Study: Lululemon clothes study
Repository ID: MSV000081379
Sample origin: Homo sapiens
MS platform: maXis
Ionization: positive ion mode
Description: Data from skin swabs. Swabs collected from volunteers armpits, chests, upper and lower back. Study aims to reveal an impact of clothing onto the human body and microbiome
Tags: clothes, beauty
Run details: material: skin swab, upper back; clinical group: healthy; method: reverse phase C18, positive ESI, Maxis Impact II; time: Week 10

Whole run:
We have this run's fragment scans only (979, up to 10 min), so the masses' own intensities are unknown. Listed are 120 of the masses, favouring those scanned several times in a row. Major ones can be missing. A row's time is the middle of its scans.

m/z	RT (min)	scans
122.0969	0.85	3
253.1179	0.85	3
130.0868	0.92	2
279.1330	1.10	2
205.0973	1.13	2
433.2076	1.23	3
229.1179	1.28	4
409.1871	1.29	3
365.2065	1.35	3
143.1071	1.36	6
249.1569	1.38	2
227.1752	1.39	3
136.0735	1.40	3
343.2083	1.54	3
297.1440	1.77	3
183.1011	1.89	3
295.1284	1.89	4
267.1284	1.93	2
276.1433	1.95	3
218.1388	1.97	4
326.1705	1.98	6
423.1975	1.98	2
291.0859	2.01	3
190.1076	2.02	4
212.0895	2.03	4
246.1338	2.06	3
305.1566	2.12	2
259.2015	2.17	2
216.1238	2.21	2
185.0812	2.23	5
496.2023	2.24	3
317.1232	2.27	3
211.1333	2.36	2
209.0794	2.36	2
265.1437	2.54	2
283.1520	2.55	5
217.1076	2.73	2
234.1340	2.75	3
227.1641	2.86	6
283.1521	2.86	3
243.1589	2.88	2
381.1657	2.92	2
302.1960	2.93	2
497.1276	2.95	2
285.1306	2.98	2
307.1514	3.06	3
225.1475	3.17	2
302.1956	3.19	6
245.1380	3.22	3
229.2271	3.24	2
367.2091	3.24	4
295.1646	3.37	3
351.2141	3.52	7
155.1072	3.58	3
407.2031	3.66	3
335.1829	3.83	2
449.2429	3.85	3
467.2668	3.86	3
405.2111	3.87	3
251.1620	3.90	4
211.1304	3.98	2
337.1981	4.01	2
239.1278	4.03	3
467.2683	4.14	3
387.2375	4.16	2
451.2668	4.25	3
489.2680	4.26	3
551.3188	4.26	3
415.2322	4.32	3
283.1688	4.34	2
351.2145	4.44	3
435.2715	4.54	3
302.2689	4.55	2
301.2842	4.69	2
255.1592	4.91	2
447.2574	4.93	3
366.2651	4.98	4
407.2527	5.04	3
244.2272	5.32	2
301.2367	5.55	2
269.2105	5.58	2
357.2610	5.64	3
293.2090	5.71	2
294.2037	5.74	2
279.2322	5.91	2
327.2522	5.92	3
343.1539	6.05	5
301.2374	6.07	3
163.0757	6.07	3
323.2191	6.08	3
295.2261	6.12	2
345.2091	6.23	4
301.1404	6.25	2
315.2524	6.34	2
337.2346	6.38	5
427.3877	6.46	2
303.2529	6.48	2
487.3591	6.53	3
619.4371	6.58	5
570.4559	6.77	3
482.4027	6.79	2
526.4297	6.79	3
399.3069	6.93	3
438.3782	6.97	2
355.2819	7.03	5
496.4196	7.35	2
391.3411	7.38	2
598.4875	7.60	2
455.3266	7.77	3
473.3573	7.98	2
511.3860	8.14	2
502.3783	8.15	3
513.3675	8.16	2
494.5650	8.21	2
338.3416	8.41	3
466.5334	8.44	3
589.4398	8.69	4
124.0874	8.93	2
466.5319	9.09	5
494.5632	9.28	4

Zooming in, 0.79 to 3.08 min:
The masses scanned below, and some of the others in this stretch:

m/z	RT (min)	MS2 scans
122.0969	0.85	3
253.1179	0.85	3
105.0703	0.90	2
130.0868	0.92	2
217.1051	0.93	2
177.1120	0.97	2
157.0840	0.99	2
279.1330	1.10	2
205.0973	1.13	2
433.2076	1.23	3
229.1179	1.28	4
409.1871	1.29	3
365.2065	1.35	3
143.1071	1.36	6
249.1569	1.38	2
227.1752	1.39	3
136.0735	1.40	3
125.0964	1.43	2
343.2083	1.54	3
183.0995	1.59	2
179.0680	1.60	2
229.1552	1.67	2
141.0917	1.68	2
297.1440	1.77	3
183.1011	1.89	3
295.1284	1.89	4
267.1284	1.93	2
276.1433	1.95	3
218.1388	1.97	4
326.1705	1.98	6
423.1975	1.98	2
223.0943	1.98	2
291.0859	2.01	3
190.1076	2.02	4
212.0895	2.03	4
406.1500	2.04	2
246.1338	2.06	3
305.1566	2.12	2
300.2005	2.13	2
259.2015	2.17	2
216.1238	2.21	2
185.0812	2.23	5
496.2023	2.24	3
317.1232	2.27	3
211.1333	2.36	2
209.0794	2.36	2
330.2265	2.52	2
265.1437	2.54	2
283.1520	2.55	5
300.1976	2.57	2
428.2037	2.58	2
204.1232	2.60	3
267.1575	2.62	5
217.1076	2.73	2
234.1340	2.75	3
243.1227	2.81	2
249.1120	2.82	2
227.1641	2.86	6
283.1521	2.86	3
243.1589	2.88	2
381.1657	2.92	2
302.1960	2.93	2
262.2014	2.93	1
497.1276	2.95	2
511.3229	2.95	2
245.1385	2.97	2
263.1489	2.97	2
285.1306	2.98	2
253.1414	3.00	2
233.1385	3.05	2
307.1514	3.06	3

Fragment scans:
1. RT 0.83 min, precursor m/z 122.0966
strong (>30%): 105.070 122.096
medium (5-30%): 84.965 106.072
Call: Ion formula C8H12N+; adduct and structure open. Confidence 1.00.
Peak formulas, by exact mass: 105.070: C8H9+ | 122.096: precursor

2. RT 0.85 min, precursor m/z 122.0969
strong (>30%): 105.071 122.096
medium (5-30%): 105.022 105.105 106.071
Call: Ion formula C8H12N+; adduct and structure open. Confidence 1.00.
Peak formulas, by exact mass: 105.071: C8H9+ | 122.096: precursor

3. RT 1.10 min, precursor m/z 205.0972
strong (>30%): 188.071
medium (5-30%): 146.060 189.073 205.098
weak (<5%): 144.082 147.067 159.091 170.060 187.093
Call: Ion formula C11H13N2O2+; adduct and structure open. Confidence 1.00. Class: Indoles and derivatives.
Peak formulas, by exact mass: 144.082: C10H10N+ | 146.060: C9H8NO+ | 159.091: C10H11N2+ | 170.060: C11H8NO+ | 188.071: C11H10NO2+ | 205.098: precursor

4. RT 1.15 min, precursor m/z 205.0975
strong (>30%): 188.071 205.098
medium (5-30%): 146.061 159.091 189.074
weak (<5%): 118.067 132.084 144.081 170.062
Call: Level 2: Tryptophan | C11H12N2O2 | [M+H]+ | NC(Cc1c[nH]c2ccccc12)C(=O)O Could also be O=C(O)CNCc1c[nH]c2ccccc12. Compound class: Indoles and derivatives.
Peak formulas, by exact mass: 144.081: C10H10N+ | 146.061: C9H8NO+ | 159.091: C10H11N2+ | 188.071: C11H10NO2+ | 205.098: precursor

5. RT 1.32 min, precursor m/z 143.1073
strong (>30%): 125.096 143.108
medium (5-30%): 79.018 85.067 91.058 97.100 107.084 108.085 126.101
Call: Ion C8H15O2+, likely [M+H]+ of C8H14O2; structure open. Confidence 0.94. Class: Lactones.
Peak formulas, by exact mass: 97.100: C7H13+ | 107.084: C8H11+ | 125.096: C8H13O+ | 143.108: precursor
Possible structures for C8H14O2 [M+H]+ (probability): CCCC1CCCC(=O)O1 0.24 | gamma-Octanolactone, CCCCC1CCC(=O)O1 0.12 | other 0.64

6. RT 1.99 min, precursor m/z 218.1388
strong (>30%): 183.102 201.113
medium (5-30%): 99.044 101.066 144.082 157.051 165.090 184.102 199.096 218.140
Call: Ion formula C10H20NO4+; adduct and structure open. Confidence 1.00.
Peak formulas, by exact mass: 99.044: C5H7O2+ | 165.090: C10H13O2+ | 183.102: C10H15O3+ | 201.113: C10H17O4+ | 218.140: precursor

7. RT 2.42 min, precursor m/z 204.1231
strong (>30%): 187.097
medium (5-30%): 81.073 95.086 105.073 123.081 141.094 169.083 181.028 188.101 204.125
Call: Ion C9H18NO4+, likely [M+NH4]+ of C9H14O4; structure open. This scan alone may not settle the call. Confidence 0.86.
Peak formulas, by exact mass: 95.086: C7H11+ | 123.081: C8H11O+ | 187.097: C9H15O4+ | 204.125: precursor

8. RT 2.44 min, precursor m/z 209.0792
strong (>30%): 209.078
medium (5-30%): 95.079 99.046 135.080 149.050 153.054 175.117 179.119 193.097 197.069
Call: Best ion formula, uncertain: C11H13O4+. This scan alone may not settle the call.

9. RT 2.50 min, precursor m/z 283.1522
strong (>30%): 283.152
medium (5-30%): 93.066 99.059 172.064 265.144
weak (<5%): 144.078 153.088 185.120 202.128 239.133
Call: Best ion formula, uncertain: C15H23O5+. This scan alone may not settle the call.

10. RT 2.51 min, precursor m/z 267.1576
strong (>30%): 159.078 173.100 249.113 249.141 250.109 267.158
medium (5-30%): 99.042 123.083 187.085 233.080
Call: Best ion formula, uncertain: C15H23O4+. This scan alone may not settle the call. Much of the strong signal is not assigned to this ion.

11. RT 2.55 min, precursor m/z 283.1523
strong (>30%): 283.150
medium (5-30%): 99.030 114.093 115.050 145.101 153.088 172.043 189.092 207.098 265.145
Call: Fragments with one fitting formula: 114.093 C6H12NO+. No formula scored well. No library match.

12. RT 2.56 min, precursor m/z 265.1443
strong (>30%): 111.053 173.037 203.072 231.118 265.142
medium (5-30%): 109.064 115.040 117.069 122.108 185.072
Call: Ion formula C15H21O4+; adduct and structure open. This scan alone may not settle the call. Much of the strong signal is not assigned to this ion.

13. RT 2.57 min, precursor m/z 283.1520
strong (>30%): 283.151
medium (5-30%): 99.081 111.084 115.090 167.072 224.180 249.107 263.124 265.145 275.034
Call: Best ion formula, uncertain: C15H23O5+. This scan alone may not settle the call. Much of the strong signal is not assigned to this ion.

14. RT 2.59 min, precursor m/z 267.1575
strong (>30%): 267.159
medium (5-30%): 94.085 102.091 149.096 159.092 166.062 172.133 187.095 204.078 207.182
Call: Best ion formula, uncertain: C15H23O4+. This scan alone may not settle the call.

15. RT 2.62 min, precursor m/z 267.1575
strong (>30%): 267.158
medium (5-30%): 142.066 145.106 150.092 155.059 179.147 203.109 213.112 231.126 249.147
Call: Best ion formula, uncertain: C15H23O4+.

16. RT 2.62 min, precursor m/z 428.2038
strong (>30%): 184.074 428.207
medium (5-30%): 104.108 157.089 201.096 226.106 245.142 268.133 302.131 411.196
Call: A weak lead: LPC 9:1;O2, C17H34NO9P, [M+H]+. Confidence 0.57.
Peak formulas, by exact mass: 104.108: C5H14NO+ | 184.074: C5H15NO4P+ | 226.106: C11H16NO4+ | 268.133: C10H23NO5P+ | 428.207: precursor

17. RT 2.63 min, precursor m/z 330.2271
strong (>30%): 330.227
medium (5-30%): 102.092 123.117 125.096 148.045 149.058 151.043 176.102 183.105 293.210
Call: Ion formula C17H32NO5+; adduct and structure open. This scan alone may not settle the call.

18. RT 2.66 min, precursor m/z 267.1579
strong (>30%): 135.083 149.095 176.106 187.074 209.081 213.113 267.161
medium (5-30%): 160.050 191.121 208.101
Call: Best ion formula, uncertain: C15H23O4+. This scan alone may not settle the call.

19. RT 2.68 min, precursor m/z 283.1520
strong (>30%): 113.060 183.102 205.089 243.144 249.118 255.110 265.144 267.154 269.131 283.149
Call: Tentative formulas, best first: C15H23O5+, score 0.83. The first would be C15H22O5 as [M+H]+. Assuming C15H23O5+: fragments: 265.144 C15H21O4+, 183.102 C10H15O3+, 113.060 C6H9O2+. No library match.

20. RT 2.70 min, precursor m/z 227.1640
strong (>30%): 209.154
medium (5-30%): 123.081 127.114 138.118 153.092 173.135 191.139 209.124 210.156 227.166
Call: Ion formula C13H23O3+; adduct and structure open. Confidence 0.96.
Peak formulas, by exact mass: 123.081: C8H11O+ | 127.114: C8H15O+ | 153.092: C9H13O2+ | 173.135: C13H17+ | 209.154: C13H21O2+ | 227.166: precursor

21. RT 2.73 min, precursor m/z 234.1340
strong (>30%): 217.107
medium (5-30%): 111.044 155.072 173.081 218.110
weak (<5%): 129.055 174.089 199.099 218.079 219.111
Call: Ion formula C10H20NO5+; adduct and structure open. Confidence 1.00.
Peak formulas, by exact mass: 111.044: C6H7O2+ | 129.055: C6H9O3+ | 173.081: C8H13O4+ | 217.107: C10H17O5+

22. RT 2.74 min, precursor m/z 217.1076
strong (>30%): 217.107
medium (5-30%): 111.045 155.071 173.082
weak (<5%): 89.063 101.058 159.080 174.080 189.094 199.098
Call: Tentatively Lactone G (AA-DEG), O=C1CCCCC(=O)OCCOCCO1 (C10H16O5, [M+H]+). This scan alone may not settle the call. Confidence 0.58.
Peak formulas, by exact mass: 101.058: C5H9O2+ | 111.045: C6H7O2+ | 155.071: C8H11O3+ | 173.082: C8H13O4+ | 199.098: C10H15O4+ | 217.107: precursor
Possible structures for C10H16O5 [M+H]+ (probability): Lactone G (AA-DEG), O=C1CCCCC(=O)OCCOCCO1 0.58 | other 0.42

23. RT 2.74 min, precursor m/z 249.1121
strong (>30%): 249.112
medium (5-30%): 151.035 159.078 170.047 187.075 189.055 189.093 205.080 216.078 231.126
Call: Best ion formula, uncertain: C14H17O4+.

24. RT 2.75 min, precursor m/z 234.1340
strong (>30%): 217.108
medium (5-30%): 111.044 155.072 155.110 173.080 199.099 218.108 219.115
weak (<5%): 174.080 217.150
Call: Comes out with scan 22, and together they fit one molecule, C10H16O5, as [M+H]+ there and [M+NH4]+ here. [M+NH4]+ of C10H16O5, probably Lactone G (AA-DEG), O=C1CCCCC(=O)OCCOCCO1. Confidence 0.86.
Peak formulas, by exact mass: 111.044: C6H7O2+ | 155.072: C8H11O3+ | 173.080: C8H13O4+ | 199.099: C10H15O4+ | 217.108: C10H17O5+
Possible structures for C10H16O5 [M+NH4]+ (probability): Lactone G (AA-DEG), O=C1CCCCC(=O)OCCOCCO1 0.86 | other 0.14

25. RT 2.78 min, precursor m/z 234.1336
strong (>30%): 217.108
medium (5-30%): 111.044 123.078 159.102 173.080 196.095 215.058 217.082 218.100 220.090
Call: Appears at about the same time as scan 22, and the two masses fit one molecule, C10H16O5, as [M+H]+ there and [M+NH4]+ here. The ion is then C10H20NO5+.
Peak formulas, by exact mass: 111.044: C6H7O2+ | 159.102: C8H15O3+ | 173.080: C8H13O4+ | 217.108: C10H17O5+ | 218.100: C9H16NO5+

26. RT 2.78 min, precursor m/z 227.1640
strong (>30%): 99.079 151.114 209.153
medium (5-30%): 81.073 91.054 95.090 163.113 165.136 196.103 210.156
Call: Best ion formula, uncertain: C13H23O3+. Much of the strong signal is not assigned to this ion.

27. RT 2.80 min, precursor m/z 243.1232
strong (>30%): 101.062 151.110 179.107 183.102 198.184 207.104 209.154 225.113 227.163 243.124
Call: Best ion formula, uncertain: C12H19O5+. This ion alone may not settle the call.

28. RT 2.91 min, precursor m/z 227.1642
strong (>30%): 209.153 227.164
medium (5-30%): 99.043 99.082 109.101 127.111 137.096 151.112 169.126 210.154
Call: Ion C13H23O3+, likely [M+H]+ of C13H22O3; structure open. Confidence 0.90.
Peak formulas, by exact mass: 99.043: C5H7O2+ | 109.101: C8H13+ | 127.111: C8H15O+ | 137.096: C9H13O+ | 151.112: C10H15O+ | 209.153: C13H21O2+ | 227.164: precursor

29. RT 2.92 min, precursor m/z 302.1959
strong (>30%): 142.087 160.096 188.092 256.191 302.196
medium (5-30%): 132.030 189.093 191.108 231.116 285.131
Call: Ion formula C15H28NO5+; adduct and structure open. Confidence 0.92.
Peak formulas, by exact mass: 132.030: C4H6NO4+ | 142.087: C7H12NO2+ | 160.096: C7H14NO3+ | 188.092: C8H14NO4+ | 191.108: C12H15O2+ | 256.191: C14H26NO3+ | 302.196: precursor

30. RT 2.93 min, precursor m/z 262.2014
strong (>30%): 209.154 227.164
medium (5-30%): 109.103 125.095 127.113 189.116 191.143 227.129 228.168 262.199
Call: Ion C13H28NO4+, likely [M+NH4]+ of C13H24O4; structure open. Confidence 0.94.
Peak formulas, by exact mass: 109.103: C8H13+ | 125.095: C8H13O+ | 127.113: C8H15O+ | 191.143: C13H19O+ | 209.154: C13H21O2+ | 227.164: C13H23O3+ | 262.199: precursor

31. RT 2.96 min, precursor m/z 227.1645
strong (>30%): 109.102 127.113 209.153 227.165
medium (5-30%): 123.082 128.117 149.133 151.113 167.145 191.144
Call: Comes out with scan 30, and the two masses fit one molecule, C13H24O4, as [M+NH4]+ there and [M+H-H2O]+ here. The ion is then C13H23O3+.
Peak formulas, by exact mass: 109.102: C8H13+ | 123.082: C8H11O+ | 127.113: C8H15O+ | 149.133: C11H17+ | 151.113: C10H15O+ | 191.144: C13H19O+ | 209.153: C13H21O2+ | 227.165: precursor

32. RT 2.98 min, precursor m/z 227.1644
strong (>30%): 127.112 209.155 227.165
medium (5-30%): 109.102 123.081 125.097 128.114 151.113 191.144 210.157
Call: Comes out with scan 30, and together they fit one molecule, C13H24O4, as [M+NH4]+ there and [M+H-H2O]+ here. The ion is then C13H23O3+.
Peak formulas, by exact mass: 109.102: C8H13+ | 123.081: C8H11O+ | 125.097: C8H13O+ | 127.112: C8H15O+ | 151.113: C10H15O+ | 191.144: C13H19O+ | 209.155: C13H21O2+ | 227.165: precursor

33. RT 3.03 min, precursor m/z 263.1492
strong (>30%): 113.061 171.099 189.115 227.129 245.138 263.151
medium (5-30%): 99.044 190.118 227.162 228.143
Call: Ion formula C12H23O6+; adduct and structure open. Confidence 0.91.
Peak formulas, by exact mass: 99.044: C5H7O2+ | 113.061: C6H9O2+ | 227.129: C12H19O4+ | 245.138: C12H21O5+ | 263.151: precursor

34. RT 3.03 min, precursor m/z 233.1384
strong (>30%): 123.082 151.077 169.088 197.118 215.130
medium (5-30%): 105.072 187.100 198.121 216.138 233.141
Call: Ion C11H21O5+, likely [M+H]+ of C11H20O5; structure open. Confidence 0.93.
Peak formulas, by exact mass: 123.082: C8H11O+ | 151.077: C9H11O2+ | 169.088: C9H13O3+ | 197.118: C11H17O3+ | 215.130: C11H19O4+ | 233.141: precursor

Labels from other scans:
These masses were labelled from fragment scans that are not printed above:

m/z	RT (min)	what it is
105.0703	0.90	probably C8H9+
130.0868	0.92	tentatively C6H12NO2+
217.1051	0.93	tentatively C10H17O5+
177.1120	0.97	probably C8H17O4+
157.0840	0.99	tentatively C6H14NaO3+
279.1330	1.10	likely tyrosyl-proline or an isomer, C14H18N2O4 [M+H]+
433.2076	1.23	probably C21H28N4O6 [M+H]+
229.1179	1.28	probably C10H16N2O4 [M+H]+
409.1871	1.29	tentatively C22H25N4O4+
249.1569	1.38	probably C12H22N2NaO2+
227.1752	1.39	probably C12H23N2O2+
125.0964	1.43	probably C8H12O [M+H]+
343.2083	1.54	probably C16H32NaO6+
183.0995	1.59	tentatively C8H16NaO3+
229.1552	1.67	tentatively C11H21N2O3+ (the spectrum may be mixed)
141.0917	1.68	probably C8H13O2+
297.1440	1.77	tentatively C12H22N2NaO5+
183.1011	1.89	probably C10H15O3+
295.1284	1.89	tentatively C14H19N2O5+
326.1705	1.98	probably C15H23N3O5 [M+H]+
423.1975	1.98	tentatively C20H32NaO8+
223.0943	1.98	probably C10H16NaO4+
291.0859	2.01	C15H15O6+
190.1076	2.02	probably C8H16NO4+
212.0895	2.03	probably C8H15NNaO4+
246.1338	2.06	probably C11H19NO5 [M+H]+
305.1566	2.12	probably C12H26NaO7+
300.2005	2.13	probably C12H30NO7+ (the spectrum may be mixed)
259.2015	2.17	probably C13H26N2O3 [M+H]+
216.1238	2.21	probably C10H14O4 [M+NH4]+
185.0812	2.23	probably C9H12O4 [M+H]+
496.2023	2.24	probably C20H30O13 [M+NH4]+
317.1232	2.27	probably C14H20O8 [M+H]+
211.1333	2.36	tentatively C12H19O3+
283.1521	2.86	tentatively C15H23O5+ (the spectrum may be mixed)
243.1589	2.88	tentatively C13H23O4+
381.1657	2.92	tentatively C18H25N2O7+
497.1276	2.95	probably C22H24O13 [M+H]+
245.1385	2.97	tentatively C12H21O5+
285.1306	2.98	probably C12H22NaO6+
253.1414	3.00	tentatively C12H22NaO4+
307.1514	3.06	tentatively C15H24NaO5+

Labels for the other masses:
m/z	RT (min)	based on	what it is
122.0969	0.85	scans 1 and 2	C8H12N+
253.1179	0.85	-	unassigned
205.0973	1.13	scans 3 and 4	putatively Tryptophan or an isomer, C11H12N2O2 [M+H]+
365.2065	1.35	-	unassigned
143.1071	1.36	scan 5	probably C8H14O2 [M+H]+
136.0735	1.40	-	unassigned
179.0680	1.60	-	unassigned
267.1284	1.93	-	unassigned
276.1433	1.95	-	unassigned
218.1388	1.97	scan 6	C10H20NO4+
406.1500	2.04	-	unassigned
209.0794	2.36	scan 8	tentatively C11H13O4+
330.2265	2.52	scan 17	probably C17H32NO5+
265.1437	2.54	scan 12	probably C15H21O4+ (the spectrum may be mixed)
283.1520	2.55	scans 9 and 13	tentatively C15H23O5+
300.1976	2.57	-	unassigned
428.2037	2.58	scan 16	tentatively LPC 9:1;O2, C17H34NO9P [M+H]+
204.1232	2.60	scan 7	probably C9H14O4 [M+NH4]+
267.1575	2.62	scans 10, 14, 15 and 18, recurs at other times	tentatively C15H23O4+ (the spectrum may be mixed) (perhaps background, or a peak's tail)
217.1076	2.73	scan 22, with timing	probably [M+H]+ of the molecule that gives 234.1340 (likely Lactone G (AA-DEG)), usually a lab contaminant
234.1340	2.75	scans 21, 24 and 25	likely Lactone G (AA-DEG), C10H16O5 [M+NH4]+, usually a lab contaminant
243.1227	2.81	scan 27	tentatively C12H19O5+
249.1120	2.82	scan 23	tentatively C14H17O4+
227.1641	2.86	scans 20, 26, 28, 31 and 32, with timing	probably [M+H-H2O]+ of the molecule that gives 262.2014 (C13H24O4)
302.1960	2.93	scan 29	C15H28NO5+
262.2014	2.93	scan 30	probably C13H24O4 [M+NH4]+
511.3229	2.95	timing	probably [2M+Na]+ of the molecule that gives 262.2014 (C13H24O4)
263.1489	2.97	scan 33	C12H23O6+
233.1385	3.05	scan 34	probably C11H20O5 [M+H]+

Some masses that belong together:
- At 2.75 min, 2 masses probably come from one molecule, likely Lactone G (AA-DEG) (C10H16O5), usually a lab contaminant: 234.1340 [M+NH4]+ and 217.1076 [M+H]+.
- At 2.93 min, 3 masses probably come from one molecule, C13H24O4: 262.2014 [M+NH4]+, 227.1641 [M+H-H2O]+ and 511.3229 [2M+Na]+.